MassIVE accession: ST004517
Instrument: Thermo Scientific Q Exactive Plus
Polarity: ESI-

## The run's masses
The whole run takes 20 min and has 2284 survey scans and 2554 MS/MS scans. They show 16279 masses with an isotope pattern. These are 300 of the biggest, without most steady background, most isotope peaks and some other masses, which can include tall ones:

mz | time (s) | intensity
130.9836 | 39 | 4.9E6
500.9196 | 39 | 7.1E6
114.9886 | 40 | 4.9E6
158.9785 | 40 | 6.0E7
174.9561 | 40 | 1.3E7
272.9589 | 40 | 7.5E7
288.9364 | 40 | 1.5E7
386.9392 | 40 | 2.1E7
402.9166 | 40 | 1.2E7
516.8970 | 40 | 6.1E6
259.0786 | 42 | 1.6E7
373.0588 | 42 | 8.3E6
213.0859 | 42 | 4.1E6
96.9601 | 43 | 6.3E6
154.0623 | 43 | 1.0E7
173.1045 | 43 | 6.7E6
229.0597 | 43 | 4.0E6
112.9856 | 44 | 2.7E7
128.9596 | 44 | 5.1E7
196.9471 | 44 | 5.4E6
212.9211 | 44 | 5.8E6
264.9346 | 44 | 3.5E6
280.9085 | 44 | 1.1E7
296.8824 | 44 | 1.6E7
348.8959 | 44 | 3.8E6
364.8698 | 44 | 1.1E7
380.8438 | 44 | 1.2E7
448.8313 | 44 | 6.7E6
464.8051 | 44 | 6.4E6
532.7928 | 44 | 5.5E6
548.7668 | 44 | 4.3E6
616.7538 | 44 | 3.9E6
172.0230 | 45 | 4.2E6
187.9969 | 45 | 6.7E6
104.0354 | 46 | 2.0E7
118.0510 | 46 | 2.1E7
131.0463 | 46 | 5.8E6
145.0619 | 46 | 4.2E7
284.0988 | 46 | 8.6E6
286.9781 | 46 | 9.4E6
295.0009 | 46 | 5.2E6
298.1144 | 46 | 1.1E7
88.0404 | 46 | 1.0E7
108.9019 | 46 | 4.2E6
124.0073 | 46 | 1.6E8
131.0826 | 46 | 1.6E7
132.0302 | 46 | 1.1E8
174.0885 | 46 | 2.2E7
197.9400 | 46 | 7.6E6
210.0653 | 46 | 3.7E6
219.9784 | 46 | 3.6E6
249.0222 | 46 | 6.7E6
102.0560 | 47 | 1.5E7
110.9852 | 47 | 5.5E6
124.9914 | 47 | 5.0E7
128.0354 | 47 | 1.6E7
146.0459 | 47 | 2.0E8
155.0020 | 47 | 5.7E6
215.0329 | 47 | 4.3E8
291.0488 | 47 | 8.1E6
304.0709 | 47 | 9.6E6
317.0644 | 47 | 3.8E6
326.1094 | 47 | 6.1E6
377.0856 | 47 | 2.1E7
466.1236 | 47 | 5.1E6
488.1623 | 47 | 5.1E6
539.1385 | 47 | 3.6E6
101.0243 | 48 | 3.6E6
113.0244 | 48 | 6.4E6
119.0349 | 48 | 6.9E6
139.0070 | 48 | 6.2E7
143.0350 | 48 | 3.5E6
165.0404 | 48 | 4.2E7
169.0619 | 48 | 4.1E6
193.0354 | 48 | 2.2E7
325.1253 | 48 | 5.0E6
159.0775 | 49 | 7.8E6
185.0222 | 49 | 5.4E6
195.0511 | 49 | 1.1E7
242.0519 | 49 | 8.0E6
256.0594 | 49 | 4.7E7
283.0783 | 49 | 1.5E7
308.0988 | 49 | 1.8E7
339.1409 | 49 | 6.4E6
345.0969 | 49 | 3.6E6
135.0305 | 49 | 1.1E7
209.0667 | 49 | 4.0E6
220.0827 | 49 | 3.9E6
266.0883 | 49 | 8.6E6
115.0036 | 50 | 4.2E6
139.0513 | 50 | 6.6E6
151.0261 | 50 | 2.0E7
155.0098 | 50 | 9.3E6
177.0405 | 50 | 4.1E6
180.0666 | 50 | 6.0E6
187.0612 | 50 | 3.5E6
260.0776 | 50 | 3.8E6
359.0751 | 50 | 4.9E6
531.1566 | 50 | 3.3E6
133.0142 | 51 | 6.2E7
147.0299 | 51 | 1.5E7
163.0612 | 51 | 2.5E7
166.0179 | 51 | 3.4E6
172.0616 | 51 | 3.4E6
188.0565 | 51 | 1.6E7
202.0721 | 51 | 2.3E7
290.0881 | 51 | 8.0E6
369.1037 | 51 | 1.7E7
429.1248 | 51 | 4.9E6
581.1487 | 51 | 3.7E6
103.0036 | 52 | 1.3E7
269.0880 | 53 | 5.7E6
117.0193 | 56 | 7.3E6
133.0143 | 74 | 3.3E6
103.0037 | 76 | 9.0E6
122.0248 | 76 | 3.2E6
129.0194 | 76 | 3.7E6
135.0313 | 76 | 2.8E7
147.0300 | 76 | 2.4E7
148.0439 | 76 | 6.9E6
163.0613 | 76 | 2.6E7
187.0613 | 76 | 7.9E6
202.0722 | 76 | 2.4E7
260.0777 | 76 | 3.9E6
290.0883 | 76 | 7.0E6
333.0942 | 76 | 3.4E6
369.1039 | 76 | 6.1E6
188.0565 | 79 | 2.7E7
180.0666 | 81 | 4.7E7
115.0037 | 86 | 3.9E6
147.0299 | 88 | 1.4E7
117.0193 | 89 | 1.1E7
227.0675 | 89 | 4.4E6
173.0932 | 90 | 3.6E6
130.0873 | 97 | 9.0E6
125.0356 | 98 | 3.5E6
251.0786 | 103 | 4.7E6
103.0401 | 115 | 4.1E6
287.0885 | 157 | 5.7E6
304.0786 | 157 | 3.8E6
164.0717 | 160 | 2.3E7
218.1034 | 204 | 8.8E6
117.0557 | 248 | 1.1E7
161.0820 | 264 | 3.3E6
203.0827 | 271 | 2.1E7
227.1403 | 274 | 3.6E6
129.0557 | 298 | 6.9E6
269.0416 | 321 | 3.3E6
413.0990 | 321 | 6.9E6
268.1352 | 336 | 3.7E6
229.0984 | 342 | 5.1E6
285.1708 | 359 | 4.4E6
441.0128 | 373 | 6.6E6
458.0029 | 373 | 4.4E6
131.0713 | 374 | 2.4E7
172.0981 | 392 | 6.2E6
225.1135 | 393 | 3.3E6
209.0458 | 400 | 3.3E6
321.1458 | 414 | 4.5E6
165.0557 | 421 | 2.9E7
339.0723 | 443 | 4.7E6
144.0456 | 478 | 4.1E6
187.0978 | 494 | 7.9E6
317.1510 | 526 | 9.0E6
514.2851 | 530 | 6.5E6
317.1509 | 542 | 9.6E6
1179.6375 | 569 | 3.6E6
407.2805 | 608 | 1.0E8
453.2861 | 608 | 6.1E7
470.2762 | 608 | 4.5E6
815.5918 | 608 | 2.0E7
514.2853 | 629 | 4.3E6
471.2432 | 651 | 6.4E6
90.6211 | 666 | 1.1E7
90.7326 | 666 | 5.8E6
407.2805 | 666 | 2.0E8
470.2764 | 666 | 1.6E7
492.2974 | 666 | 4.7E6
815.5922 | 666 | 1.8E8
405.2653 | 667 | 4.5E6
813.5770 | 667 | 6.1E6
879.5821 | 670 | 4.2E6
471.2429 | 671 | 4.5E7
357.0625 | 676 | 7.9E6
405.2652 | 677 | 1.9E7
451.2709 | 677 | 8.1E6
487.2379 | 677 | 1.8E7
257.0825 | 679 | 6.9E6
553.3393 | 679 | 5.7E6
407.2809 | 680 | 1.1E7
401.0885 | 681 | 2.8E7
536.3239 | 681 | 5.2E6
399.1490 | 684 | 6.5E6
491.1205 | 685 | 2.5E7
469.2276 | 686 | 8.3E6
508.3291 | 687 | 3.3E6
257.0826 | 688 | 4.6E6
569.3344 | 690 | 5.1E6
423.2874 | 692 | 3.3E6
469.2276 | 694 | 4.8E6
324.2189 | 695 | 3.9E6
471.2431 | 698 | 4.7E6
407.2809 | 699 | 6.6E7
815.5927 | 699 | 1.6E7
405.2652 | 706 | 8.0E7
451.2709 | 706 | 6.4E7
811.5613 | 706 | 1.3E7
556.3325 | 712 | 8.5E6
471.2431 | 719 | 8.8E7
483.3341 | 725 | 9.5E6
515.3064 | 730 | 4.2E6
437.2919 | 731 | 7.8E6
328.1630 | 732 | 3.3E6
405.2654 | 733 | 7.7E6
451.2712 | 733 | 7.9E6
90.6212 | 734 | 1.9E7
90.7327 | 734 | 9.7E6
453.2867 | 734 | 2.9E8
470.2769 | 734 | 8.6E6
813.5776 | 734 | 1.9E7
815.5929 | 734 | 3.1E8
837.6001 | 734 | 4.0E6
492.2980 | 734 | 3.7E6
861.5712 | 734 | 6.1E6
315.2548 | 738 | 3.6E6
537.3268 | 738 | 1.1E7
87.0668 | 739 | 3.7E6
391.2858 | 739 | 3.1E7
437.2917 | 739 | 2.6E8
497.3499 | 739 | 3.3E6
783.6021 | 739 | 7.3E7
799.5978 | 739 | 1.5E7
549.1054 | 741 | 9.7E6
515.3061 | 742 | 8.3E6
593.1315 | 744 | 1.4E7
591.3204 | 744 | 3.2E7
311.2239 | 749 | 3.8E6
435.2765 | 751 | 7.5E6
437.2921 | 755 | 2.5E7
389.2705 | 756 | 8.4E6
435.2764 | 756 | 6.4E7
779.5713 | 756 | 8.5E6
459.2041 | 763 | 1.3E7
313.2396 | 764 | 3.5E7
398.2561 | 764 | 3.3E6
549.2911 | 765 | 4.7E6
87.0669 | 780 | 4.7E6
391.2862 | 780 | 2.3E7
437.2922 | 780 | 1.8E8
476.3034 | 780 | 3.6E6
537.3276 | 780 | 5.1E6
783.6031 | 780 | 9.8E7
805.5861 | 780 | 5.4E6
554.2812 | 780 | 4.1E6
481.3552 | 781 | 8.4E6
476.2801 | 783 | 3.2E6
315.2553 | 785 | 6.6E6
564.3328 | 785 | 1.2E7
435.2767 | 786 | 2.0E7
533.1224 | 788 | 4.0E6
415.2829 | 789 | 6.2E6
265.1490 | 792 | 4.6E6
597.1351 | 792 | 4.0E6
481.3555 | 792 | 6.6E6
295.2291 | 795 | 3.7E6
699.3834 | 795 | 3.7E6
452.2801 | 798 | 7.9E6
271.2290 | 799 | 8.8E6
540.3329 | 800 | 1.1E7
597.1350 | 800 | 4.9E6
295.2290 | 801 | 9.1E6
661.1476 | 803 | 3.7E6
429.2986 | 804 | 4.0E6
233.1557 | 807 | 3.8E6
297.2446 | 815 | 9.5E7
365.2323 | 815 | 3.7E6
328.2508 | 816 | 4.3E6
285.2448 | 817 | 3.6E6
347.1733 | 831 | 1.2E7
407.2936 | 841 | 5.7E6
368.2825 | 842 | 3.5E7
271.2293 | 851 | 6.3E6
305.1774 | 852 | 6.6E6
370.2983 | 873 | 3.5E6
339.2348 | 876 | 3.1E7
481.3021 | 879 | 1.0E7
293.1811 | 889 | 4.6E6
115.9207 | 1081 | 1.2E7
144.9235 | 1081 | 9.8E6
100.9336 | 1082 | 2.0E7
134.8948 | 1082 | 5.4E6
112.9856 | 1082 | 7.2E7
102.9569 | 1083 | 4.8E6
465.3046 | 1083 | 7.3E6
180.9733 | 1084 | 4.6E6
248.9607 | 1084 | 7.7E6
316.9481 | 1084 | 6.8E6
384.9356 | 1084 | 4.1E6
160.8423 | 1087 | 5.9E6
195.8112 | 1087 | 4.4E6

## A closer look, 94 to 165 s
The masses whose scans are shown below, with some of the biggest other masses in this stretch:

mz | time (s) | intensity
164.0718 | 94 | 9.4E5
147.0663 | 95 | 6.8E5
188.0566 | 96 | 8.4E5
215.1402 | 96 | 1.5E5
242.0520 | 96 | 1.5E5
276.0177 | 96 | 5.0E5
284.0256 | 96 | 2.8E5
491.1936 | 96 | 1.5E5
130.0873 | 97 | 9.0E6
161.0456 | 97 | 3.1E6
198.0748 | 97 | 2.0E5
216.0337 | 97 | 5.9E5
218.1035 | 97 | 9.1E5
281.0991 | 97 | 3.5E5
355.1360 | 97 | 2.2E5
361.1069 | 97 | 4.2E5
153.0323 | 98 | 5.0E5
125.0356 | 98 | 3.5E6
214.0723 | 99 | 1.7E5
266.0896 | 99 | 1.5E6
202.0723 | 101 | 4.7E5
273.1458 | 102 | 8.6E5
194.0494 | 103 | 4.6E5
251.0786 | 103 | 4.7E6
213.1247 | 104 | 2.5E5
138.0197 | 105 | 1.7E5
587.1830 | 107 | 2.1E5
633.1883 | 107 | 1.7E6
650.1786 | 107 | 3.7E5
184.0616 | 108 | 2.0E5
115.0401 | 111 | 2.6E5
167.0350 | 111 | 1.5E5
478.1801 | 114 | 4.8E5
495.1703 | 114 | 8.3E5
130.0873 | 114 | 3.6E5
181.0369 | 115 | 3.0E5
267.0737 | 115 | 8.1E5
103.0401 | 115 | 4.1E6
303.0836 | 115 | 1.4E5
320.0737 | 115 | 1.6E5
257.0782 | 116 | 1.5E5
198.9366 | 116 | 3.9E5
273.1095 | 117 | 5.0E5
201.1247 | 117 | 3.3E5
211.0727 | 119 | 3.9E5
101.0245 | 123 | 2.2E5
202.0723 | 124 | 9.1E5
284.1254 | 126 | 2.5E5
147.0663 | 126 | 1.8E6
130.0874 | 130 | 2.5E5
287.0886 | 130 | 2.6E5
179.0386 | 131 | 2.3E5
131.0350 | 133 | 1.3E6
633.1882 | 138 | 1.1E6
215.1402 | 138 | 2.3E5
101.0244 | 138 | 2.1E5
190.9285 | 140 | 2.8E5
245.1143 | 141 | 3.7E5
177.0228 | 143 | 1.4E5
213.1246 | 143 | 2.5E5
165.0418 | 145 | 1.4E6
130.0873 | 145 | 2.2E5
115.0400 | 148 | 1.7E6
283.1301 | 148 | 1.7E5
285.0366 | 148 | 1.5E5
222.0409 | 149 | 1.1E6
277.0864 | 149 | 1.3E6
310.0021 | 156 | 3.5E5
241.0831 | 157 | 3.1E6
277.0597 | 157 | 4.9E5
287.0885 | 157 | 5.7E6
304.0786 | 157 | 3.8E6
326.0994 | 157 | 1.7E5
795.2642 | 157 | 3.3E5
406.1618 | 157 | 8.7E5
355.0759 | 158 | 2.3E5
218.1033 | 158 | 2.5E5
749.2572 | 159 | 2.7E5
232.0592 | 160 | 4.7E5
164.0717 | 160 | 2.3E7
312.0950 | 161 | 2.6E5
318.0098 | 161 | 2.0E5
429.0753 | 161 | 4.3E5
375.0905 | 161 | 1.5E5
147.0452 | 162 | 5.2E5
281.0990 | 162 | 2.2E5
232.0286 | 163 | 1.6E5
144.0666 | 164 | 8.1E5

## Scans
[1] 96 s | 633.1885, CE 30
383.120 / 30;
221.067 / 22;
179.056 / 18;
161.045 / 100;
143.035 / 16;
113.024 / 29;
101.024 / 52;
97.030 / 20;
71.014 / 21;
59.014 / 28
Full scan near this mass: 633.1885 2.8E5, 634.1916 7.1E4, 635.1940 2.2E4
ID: Ion formula C23H37O20-; adduct and structure open. Likely class: Organooxygen compounds.
Annotated peaks:
  383.120 C14H23O12-
  221.067 C8H13O7-
  179.056 C6H11O6-
  161.045 C6H9O5-
  143.035 C6H7O4-
  113.024 C5H5O3-
  101.024 C4H5O3-
  97.030 C5H5O2-
  71.014 C3H3O2-
  59.014 C2H3O2-

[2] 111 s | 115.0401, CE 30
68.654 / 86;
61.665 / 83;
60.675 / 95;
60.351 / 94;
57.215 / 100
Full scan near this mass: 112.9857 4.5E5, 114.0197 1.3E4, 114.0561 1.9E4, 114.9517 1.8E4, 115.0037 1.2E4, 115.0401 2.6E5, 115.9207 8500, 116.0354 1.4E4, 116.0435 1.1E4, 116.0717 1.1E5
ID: Ion formula C5H7O3-; adduct and structure open. This scan alone may not settle the call. Some main peaks are unassigned, so the spectrum may be mixed.

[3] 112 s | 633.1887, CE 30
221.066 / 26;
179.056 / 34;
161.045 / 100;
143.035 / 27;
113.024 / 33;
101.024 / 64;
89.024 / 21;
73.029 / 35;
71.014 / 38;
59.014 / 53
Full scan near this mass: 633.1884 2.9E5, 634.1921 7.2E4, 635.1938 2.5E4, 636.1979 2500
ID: Ion formula C23H37O20-; adduct and structure open. Likely class: Organooxygen compounds.
Annotated peaks:
  221.066 C8H13O7-
  179.056 C6H11O6-
  161.045 C6H9O5-
  143.035 C6H7O4-
  113.024 C5H5O3-
  101.024 C4H5O3-
  89.024 C3H5O3-
  73.029 C3H5O2-
  71.014 C3H3O2-
  59.014 C2H3O2-

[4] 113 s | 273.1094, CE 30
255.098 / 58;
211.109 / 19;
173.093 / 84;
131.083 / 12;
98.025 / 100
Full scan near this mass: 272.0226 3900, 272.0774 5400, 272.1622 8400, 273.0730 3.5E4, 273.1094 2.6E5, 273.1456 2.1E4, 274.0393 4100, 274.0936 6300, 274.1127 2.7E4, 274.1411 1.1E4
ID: C11H17N2O6-; most likely C11H18N2O6 as [M-H]-. No structure assigned. Likely class: Carboxylic acids and derivatives.
Annotated peaks:
  255.098 C11H15N2O5- loss of H2O
  211.109 C10H15N2O3- loss of CH2O3
  173.093 C7H13N2O3-
  131.083 C5H11N2O2-
  98.025 C4H4NO2-
Structure candidates for C11H18N2O6 [M-H]-, most likely first:
  CC(=O)NCCCC(NC(=O)CCC(=O)O)C(=O)O (in silico) (6%)
  CC(=O)NC(CCCNC(=O)CCC(=O)O)C(=O)O (in silico) (5%)
  something else (89%)

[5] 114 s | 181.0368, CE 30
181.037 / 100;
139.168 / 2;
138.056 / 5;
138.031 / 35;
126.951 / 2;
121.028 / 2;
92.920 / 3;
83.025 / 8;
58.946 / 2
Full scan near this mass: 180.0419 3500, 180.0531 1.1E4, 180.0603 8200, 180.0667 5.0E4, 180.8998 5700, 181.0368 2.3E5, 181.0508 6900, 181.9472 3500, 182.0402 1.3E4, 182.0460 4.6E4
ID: Ion formula C6H5N4O3-; adduct and structure open. Likely class: Imidazopyrimidines.
Annotated peaks:
  181.037 C6H5N4O3- precursor
  138.031 C5H4N3O2- loss of HNCO
  83.025 C3H3N2O- loss of C3H2N2O2

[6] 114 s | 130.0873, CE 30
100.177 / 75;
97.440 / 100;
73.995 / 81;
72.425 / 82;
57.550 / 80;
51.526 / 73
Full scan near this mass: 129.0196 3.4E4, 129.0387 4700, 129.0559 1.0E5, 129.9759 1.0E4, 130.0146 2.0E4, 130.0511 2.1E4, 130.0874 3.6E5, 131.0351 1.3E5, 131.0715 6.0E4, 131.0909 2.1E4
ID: Ion formula C6H12NO2-; adduct and structure open. This scan alone may not settle the call. Some main peaks are unassigned, so the spectrum may be mixed.

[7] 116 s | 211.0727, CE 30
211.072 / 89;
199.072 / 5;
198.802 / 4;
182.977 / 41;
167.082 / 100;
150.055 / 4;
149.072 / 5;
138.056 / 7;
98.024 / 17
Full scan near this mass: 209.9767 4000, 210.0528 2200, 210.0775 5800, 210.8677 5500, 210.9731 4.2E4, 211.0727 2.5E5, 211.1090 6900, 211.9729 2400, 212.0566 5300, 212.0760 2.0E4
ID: C9H11N2O4-; most likely C9H12N2O4 as [M-H]-. No structure assigned.
Annotated peaks:
  211.072 C9H11N2O4- precursor
  167.082 C8H11N2O2- loss of CO2
  150.055 C8H8NO2- loss of CH3NO2
  149.072 C8H9N2O- loss of CH2O3
  138.056 C7H8NO2- loss of C2H3NO2
  98.024 C4H4NO2-

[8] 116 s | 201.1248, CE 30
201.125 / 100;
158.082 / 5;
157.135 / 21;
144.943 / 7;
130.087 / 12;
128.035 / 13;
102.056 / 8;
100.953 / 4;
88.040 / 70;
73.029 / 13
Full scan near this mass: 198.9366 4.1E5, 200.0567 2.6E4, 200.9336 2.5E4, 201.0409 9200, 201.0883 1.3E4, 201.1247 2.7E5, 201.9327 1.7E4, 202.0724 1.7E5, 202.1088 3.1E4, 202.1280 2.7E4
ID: C9H17N2O3-; most likely C9H18N2O3 as [M-H]-. No structure assigned. Likely class: Carboxylic acids and derivatives.
Annotated peaks:
  201.125 C9H17N2O3- precursor
  158.082 C7H12NO3- loss of C2H5N
  157.135 C8H17N2O- loss of CO2
  130.087 C6H12NO2- loss of C3H5NO
  128.035 C5H6NO3- loss of C4H11N
  102.056 C4H8NO2- loss of C5H9NO
  88.040 C3H6NO2-
  73.029 C3H5O2-

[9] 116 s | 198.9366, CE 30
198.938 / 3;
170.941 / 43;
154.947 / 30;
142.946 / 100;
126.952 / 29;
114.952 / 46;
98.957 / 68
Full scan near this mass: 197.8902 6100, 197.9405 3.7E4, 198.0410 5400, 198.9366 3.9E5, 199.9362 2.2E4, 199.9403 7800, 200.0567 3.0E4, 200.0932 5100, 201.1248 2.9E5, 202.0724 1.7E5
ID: Likely inorganic or metal-containing ion.

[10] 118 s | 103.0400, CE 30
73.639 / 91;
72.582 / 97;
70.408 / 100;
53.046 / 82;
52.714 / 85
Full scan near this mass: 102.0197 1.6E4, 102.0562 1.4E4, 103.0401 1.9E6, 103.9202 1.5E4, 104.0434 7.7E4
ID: Ion formula C4H7O3-; adduct and structure open. This scan alone may not settle the call. Some main peaks are unassigned, so the spectrum may be mixed.

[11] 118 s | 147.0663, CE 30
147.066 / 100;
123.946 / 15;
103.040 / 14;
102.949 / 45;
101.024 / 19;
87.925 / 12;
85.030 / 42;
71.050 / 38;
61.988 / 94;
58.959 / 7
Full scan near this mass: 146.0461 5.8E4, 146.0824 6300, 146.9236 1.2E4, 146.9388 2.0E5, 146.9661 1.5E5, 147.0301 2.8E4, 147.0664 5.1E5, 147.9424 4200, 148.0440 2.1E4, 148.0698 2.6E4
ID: Ion formula C6H11O4-; adduct and structure open.

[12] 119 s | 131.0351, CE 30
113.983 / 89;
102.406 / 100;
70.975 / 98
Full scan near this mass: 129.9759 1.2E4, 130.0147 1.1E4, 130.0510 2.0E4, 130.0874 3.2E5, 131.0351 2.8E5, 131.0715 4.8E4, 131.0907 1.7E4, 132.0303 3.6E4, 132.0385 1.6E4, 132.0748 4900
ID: Ion formula C5H7O4-; adduct and structure open. This scan alone may not settle the call. Some main peaks are unassigned, so the spectrum may be mixed.

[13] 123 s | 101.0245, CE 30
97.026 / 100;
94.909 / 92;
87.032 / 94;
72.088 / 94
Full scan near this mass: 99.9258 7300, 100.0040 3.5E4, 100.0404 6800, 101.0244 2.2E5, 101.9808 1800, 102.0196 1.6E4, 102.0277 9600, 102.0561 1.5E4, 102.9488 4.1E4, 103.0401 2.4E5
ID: Ion formula C4H5O3-; adduct and structure open. Some main peaks are unassigned, so the spectrum may be mixed.

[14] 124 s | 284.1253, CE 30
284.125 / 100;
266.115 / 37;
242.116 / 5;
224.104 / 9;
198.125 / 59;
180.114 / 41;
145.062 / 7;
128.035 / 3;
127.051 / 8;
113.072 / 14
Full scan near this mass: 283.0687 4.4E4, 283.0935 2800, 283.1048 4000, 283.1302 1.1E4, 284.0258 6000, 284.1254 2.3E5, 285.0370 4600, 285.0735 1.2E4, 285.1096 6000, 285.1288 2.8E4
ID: Ion formula C12H18N3O5-; adduct and structure open. Likely class: Carboxylic acids and derivatives.
Annotated peaks:
  284.125 C12H18N3O5- precursor
  266.115 C12H16N3O4- loss of H2O
  224.104 C10H14N3O3- loss of C2H4O2
  198.125 C9H16N3O2- loss of C3H2O3
  180.114 C9H14N3O-
  145.062 C5H9N2O3-
  128.035 C5H6NO3-
  127.051 C5H7N2O2-
  113.072 C5H9N2O-

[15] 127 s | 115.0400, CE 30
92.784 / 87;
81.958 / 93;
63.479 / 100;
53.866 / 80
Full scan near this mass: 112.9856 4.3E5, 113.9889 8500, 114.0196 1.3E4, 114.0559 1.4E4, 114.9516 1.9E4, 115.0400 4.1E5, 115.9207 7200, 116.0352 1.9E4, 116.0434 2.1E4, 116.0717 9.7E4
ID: Ion formula C5H7O3-; adduct and structure open. This scan alone may not settle the call. Some main peaks are unassigned, so the spectrum may be mixed.

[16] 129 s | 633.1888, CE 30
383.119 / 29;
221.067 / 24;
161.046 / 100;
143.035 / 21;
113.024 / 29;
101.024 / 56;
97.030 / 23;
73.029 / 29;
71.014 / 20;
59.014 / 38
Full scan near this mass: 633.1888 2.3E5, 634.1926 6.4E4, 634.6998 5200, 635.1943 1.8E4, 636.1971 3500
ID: Ion formula C23H37O20-; adduct and structure open. Likely class: Organooxygen compounds.
Annotated peaks:
  383.119 C14H23O12-
  221.067 C8H13O7-
  161.046 C6H9O5-
  143.035 C6H7O4-
  113.024 C5H5O3-
  101.024 C4H5O3-
  97.030 C5H5O2-
  73.029 C3H5O2-
  71.014 C3H3O2-
  59.014 C2H3O2-

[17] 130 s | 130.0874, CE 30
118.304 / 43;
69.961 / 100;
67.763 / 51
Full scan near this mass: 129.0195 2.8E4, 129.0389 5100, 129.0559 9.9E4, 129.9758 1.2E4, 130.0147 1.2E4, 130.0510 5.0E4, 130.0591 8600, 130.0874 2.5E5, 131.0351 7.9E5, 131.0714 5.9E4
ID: Ion formula C6H12NO2-; adduct and structure open. This scan alone may not settle the call. Some main peaks are unassigned, so the spectrum may be mixed.

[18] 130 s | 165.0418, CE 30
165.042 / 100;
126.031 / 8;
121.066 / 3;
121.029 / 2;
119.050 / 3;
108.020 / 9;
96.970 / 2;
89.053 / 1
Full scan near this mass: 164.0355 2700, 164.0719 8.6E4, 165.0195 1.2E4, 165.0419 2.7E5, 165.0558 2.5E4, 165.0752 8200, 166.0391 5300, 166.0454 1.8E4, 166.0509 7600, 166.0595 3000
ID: Ion formula C6H5N4O2-; adduct and structure open. Likely class: Imidazopyrimidines.
Annotated peaks:
  165.042 C6H5N4O2- precursor
  126.031 C4H4N3O2- loss of C2HN
  121.029 C5H3N3O-•
  108.020 C4H2N3O- loss of C2H3NO

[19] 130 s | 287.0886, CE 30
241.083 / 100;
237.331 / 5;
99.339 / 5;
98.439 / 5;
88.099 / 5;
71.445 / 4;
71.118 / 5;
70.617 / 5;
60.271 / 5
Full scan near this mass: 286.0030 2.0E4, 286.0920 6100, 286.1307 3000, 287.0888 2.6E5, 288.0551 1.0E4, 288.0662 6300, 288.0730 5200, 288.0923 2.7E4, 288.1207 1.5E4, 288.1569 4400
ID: Ion formula C11H15N2O7-; adduct and structure open. This scan alone may not settle the call.
Annotated peaks:
  241.083 C10H13N2O5- loss of CH2O2

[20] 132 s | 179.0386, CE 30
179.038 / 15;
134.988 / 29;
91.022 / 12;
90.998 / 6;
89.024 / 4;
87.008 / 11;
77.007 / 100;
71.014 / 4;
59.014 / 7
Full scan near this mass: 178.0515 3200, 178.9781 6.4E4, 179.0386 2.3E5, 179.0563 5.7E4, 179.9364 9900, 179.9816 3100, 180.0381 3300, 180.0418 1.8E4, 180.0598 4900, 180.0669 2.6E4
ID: C6H11O4S-; most likely C6H12O4S as [M-H]-. No structure assigned.
Annotated peaks:
  179.038 C6H11O4S- precursor
  91.022 C3H7OS- loss of C3H4O3
  89.024 C3H5O3- loss of C3H6OS
  87.008 C3H3O3- loss of C3H8OS
  77.007 C2H5OS-
  71.014 C3H3O2-
  59.014 C2H3O2-
Structure candidates for C6H12O4S [M-H]-, most likely first:
  2-hydroxy-3-(2-hydroxyethylsulfanyl)-2-methylpropanoic acid, CC(O)(CSCCO)C(=O)O (14%)
  2-hydroxy-4-(2-hydroxyethylsulfanyl)butanoic acid, O=C(O)C(O)CCSCCO (12%)
  O=C(O)C(O)CSCCCO (in silico) (5%)
  something else (69%)

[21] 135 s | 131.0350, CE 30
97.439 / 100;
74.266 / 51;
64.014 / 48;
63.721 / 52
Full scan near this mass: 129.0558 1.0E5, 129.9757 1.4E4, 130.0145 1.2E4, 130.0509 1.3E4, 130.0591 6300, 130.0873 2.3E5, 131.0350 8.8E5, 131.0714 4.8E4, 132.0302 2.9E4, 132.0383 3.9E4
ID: Ion formula C5H7O4-; adduct and structure open. This scan alone may not settle the call. Some main peaks are unassigned, so the spectrum may be mixed.

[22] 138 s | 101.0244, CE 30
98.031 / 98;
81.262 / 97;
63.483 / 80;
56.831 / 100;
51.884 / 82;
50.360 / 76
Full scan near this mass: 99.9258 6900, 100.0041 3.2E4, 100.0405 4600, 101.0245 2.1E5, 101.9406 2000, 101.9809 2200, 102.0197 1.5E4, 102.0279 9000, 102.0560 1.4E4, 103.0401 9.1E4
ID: Best ion formula, uncertain: C4H5O3-. This scan alone may not settle the call. Some main peaks are unassigned, so the spectrum may be mixed.

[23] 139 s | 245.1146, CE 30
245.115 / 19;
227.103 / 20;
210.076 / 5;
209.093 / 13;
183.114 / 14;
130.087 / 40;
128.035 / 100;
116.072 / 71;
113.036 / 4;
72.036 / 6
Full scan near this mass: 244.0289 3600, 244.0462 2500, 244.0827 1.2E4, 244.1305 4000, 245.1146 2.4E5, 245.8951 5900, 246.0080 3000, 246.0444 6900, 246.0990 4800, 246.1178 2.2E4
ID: Ion formula C10H17N2O5-; adduct and structure open. Likely class: Carboxylic acids and derivatives.
Annotated peaks:
  245.115 C10H17N2O5- precursor
  227.103 C10H15N2O4- loss of H2O
  210.076 C10H12NO4- loss of H2O + NH3
  209.093 C10H13N2O3- loss of 2 H2O
  183.114 C9H15N2O2- loss of CH2O3
  130.087 C6H12NO2-
  128.035 C5H6NO3-
  116.072 C5H10NO2-
  113.036 C4H5N2O2-

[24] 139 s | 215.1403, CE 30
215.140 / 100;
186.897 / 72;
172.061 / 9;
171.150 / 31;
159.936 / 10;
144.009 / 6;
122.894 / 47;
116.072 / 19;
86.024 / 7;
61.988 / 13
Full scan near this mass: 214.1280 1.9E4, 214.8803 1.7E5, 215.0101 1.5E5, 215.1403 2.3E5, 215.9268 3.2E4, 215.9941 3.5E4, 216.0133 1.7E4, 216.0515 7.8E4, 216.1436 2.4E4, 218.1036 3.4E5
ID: Ion formula C10H19N2O3-; adduct and structure open. The spectrum may be mixed.

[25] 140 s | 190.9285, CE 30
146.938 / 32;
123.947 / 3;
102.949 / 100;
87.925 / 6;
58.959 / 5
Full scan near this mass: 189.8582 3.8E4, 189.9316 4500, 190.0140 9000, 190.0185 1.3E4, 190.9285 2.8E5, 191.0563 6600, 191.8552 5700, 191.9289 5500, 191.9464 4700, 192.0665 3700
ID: Likely inorganic or metal-containing ion.

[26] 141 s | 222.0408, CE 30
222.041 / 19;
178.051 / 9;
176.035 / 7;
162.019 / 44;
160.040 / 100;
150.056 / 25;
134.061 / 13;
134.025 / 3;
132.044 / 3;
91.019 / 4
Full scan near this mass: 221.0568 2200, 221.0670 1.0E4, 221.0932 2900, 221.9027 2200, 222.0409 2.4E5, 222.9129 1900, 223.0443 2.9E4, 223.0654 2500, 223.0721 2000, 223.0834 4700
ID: Ion formula C10H8NO5-; adduct and structure open. Likely class: Indoles and derivatives.
Annotated peaks:
  222.041 C10H8NO5- precursor
  178.051 C9H8NO3- loss of CO2
  176.035 C9H6NO3- loss of CH2O2
  160.040 C9H6NO2- loss of CH2O3
  150.056 C8H8NO2- loss of C2O3
  134.061 C8H8NO- loss of C2O4

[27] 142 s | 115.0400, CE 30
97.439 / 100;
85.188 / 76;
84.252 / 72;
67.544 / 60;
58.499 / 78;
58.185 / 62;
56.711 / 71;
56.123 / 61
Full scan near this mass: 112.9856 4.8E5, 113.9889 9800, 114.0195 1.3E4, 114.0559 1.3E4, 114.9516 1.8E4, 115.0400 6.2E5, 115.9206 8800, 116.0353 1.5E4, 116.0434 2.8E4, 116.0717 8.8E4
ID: Best ion formula, uncertain: C5H7O3-. This scan alone may not settle the call. Some main peaks are unassigned, so the spectrum may be mixed.

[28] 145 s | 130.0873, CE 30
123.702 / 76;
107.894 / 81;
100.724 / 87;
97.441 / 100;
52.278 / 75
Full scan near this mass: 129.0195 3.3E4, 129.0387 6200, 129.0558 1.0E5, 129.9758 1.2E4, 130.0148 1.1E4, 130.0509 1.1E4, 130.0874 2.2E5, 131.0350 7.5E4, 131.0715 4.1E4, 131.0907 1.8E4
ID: Ion formula C6H12NO2-; adduct and structure open. This scan alone may not settle the call. Some main peaks are unassigned, so the spectrum may be mixed.

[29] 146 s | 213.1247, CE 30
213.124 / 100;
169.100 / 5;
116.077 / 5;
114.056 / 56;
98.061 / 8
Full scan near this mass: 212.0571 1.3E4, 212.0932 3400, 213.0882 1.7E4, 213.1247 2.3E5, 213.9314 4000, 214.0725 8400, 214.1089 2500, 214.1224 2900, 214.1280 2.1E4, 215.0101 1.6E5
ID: C10H17N2O3-; most likely C10H18N2O3 as [M-H]-. No structure assigned. Likely class: Carboxylic acids and derivatives.
Annotated peaks:
  213.124 C10H17N2O3- precursor
  114.056 C5H8NO2- loss of C5H9NO
  98.061 C5H8NO-

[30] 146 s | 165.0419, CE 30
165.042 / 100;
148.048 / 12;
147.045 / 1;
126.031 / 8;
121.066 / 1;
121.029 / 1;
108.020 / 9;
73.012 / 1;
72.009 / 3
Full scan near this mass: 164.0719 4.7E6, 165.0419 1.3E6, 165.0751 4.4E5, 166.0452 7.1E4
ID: [M-H]- of C6H6N4O2, probably 1-Methylxanthine, Cn1c(=O)[nH]c2nc[nH]c2c1=O. Likely class: Imidazopyrimidines.
Annotated peaks:
  165.042 C6H5N4O2- precursor
  126.031 C4H4N3O2- loss of C2HN
  121.029 C5H3N3O-•
  108.020 C4H2N3O- loss of C2H3NO
  72.009 C2H2NO2- loss of C4H3N3
Structure candidates for C6H6N4O2 [M-H]-, most likely first:
  1-Methylxanthine, Cn1c(=O)[nH]c2nc[nH]c2c1=O (87%)
  something else (13%)

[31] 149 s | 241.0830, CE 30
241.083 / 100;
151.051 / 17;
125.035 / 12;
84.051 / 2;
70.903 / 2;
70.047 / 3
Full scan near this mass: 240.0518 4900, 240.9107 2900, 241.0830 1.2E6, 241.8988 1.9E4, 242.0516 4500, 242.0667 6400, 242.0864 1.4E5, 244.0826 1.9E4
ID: [M-H]- of C10H14N2O5; a weak lead is Thymidine, Cc1cn(C2CC(O)C(CO)O2)c(=O)[nH]c1=O or something close to it.
Annotated peaks:
  241.083 C10H13N2O5- precursor
  151.051 C7H7N2O2- loss of C3H6O3
  125.035 C5H5N2O2-
Structure candidates for C10H14N2O5 [M-H]-, most likely first:
  Thymidine, Cc1cn(C2CC(O)C(CO)O2)c(=O)[nH]c1=O (45%)
  CC(=O)c1cn(C2CC(O)C(CO)O2)c(=O)[nH]1 (9%)
  Cc1cn(C2COC(CO)C2O)c(=O)[nH]c1=O (6%)
  Cc1cc(=O)[nH]c(=O)n1C1CC(O)C(CO)O1 (4%)
  something else (36%)

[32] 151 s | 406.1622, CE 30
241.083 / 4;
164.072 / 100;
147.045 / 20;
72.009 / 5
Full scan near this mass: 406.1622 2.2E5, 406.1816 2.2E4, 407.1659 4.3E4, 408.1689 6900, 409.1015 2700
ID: Formula only (level 4): C19H25N3O7, [M-H]-.
Annotated peaks:
  164.072 C9H10NO2-
  147.045 C9H7O2-
  72.009 C2H2NO2-

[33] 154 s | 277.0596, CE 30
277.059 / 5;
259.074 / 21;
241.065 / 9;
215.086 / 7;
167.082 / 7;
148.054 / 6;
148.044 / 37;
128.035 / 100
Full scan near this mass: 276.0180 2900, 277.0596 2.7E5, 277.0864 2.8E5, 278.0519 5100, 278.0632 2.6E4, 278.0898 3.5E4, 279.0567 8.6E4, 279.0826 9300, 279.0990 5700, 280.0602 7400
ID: Appears at about the same time as scan 31, and together they fit one molecule, C10H14N2O5, as [M-H]- there and [M+Cl]- here. [M+Cl]- of C10H14N2O5, probably Thymidine, Cc1cn(C2CC(O)C(CO)O2)c(=O)[nH]c1=O. The spectrum may be mixed.
Annotated peaks:
  277.059 C10H14ClN2O5- precursor
  167.082 C8H11N2O2-
  148.054 C6H11ClNO-
  128.035 C5H6NO3-
Structure candidates for C10H14N2O5 [M+Cl]-, most likely first:
  Thymidine, Cc1cn(C2CC(O)C(CO)O2)c(=O)[nH]c1=O (87%)
  something else (13%)

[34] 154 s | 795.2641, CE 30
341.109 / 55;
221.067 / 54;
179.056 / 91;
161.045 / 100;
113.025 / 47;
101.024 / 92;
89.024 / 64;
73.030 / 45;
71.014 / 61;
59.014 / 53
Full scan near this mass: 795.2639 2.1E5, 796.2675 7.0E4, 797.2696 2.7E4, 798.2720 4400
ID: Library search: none. No formula scored well.

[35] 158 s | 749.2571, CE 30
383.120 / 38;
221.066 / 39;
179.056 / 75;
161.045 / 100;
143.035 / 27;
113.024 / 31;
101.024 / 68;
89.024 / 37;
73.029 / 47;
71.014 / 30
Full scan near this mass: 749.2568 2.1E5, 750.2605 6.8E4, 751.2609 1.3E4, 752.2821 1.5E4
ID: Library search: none. Candidate ion formulas, none certain: C38H41N2O14- 0.29.

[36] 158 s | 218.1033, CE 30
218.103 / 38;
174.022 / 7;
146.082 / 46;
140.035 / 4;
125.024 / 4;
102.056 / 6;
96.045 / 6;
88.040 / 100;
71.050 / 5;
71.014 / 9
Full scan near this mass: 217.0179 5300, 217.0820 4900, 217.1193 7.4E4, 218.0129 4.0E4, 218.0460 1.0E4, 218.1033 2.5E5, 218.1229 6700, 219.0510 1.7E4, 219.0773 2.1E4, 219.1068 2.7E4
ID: pantothenic acid, CC(C)(CO)C(O)C(=O)NCCC(=O)O; C9H17NO5, [M-H]-. No standard was run. Likely class: Organooxygen compounds.
Annotated peaks:
  218.103 C9H16NO5- precursor
  146.082 C6H12NO3- loss of C3H4O2
  140.035 C6H6NO3-
  125.024 C6H5O3-
  102.056 C4H8NO2-
  96.045 C5H6NO-
  88.040 C3H6NO2-
  71.050 C4H7O-
  71.014 C3H3O2-
Structure candidates for C9H17NO5 [M-H]-, most likely first:
  pantothenic acid, CC(C)(CO)C(O)C(=O)NCCC(=O)O (96%)
  something else (4%)

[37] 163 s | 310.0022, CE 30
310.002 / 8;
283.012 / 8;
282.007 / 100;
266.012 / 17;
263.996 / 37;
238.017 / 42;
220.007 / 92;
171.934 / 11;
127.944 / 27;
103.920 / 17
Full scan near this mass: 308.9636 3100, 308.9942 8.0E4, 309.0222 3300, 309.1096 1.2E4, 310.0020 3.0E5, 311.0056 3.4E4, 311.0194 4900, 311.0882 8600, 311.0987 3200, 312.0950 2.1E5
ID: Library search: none. No formula scored well. Mass differences fit CO to 282.007, CO2 to 266.012, CH2O2 to 263.996.

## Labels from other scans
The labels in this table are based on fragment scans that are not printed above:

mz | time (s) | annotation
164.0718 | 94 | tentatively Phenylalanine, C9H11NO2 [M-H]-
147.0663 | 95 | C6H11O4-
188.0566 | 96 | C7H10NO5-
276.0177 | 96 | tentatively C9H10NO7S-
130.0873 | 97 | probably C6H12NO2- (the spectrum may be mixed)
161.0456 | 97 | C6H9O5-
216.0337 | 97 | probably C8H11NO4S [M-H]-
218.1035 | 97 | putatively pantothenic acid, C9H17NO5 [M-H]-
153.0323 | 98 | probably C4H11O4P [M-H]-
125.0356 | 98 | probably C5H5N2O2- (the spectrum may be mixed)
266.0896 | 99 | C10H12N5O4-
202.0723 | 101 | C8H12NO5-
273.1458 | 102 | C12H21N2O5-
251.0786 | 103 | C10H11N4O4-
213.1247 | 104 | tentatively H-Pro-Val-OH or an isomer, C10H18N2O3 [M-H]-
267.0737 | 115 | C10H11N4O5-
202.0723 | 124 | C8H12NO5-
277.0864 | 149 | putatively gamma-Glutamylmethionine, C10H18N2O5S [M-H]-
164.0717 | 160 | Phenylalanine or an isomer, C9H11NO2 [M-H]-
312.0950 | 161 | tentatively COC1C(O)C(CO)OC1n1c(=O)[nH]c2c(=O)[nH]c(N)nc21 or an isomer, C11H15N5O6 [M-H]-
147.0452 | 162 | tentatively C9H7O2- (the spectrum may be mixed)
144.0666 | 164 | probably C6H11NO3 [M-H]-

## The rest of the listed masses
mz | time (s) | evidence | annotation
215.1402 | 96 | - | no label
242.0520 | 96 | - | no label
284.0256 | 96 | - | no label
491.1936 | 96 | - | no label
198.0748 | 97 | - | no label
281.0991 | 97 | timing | probably [M+NO3]- of the molecule that gives 218.1035 (putatively pantothenic acid)
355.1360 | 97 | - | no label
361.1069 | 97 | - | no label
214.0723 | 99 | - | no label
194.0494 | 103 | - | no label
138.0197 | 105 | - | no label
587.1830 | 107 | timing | probably [M-H]- of the molecule that gives 633.1883 (C22H36O18)
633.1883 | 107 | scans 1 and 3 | C23H37O20-, which with 587.1830 and 650.1786 fits [M+HCOO]- of C22H36O18
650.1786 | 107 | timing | probably [M+NO3]- of the molecule that gives 633.1883 (C22H36O18)
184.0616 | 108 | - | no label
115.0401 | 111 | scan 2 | probably C5H7O3- (the spectrum may be mixed)
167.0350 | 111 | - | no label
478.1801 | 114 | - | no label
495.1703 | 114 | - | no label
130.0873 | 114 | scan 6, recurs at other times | probably C6H12NO2- (the spectrum may be mixed) (perhaps background, or a peak's tail)
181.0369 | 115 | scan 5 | C6H5N4O3-
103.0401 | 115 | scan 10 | probably C4H7O3- (the spectrum may be mixed)
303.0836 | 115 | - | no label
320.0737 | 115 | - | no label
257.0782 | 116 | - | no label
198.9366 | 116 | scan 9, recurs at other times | probably an inorganic or metal-containing ion (perhaps background, or a peak's tail)
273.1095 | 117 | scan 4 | probably C11H18N2O6 [M-H]-
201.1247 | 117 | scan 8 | probably C9H18N2O3 [M-H]-
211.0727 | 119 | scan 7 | probably C9H12N2O4 [M-H]-
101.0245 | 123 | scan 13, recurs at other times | probably C4H5O3- (the spectrum may be mixed) (perhaps background, or a peak's tail)
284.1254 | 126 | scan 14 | C12H18N3O5-
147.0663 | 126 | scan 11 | probably C6H11O4-
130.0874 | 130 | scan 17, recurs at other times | probably C6H12NO2- (the spectrum may be mixed) (perhaps background, or a peak's tail)
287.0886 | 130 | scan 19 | probably C11H15N2O7-
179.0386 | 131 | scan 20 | probably C6H12O4S [M-H]-
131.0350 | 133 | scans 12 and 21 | probably C5H7O4- (the spectrum may be mixed)
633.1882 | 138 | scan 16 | C23H37O20-
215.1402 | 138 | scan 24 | probably C10H19N2O3- (the spectrum may be mixed)
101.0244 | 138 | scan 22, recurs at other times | tentatively C4H5O3- (the spectrum may be mixed) (perhaps background, or a peak's tail)
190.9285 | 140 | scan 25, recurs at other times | probably an inorganic or metal-containing ion (perhaps background, or a peak's tail)
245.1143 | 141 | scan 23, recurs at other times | C10H17N2O5- (perhaps background, or a peak's tail)
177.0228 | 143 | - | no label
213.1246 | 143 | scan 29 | probably C10H18N2O3 [M-H]-
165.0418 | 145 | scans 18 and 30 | likely 1-Methylxanthine, C6H6N4O2 [M-H]-
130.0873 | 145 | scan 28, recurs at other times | probably C6H12NO2- (the spectrum may be mixed) (perhaps background, or a peak's tail)
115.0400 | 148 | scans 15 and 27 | probably C5H7O3- (the spectrum may be mixed)
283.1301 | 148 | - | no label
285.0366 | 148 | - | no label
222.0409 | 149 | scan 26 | C10H8NO5-
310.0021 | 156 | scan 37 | no label
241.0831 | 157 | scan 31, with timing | probably [M-H]- of the molecule that gives 277.0597 (likely Thymidine)
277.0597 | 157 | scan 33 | likely Thymidine, C10H14N2O5 [M+Cl]- (the spectrum may be mixed)
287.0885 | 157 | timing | probably [M+HCOO]- of the molecule that gives 277.0597 (likely Thymidine)
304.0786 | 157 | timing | probably [M+NO3]- of the molecule that gives 277.0597 (likely Thymidine)
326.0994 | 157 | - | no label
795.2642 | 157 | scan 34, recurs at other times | no label (perhaps background, or a peak's tail)
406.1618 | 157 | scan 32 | probably C19H25N3O7 [M-H]-
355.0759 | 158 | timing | probably [M+CF3COO]- of the molecule that gives 277.0597 (likely Thymidine)
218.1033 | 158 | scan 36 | pantothenic acid, C9H17NO5 [M-H]-
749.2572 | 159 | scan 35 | no label
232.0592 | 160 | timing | probably [M-H+HCOONa]- of the molecule that gives 164.0717 (Phenylalanine or an isomer)
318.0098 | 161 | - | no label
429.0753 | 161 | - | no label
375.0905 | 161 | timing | probably [M+NO3]- of the molecule that gives 312.0950 (C11H15N5O6)
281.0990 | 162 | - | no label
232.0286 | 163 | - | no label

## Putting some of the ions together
- At 97 s, 2 masses probably come from one molecule, putatively pantothenic acid (C9H17NO5): 218.1035 [M-H]- and 281.0991 [M+NO3]-.
- At 107 s, 3 masses probably come from one molecule, C22H36O18: 633.1883 [M+HCOO]-, 587.1830 [M-H]- and 650.1786 [M+NO3]-.
- At 157 s, 5 masses probably come from one molecule, likely Thymidine (C10H14N2O5): 277.0597 [M+Cl]-, 241.0831 [M-H]-, 287.0885 [M+HCOO]-, 304.0786 [M+NO3]- and 355.0759 [M+CF3COO]-.
- At 160 s, 2 masses probably come from one molecule, Phenylalanine or an isomer (C9H11NO2): 164.0717 [M-H]- and 232.0592 [M-H+HCOONa]-.
- At 161 s, 2 masses probably come from one molecule, tentatively COC1C(O)C(CO)OC1n1c(=O)[nH]c2c(=O)[nH]c(N)nc21 or an isomer (C11H15N5O6): 312.0950 [M-H]- and 375.0905 [M+NO3]-.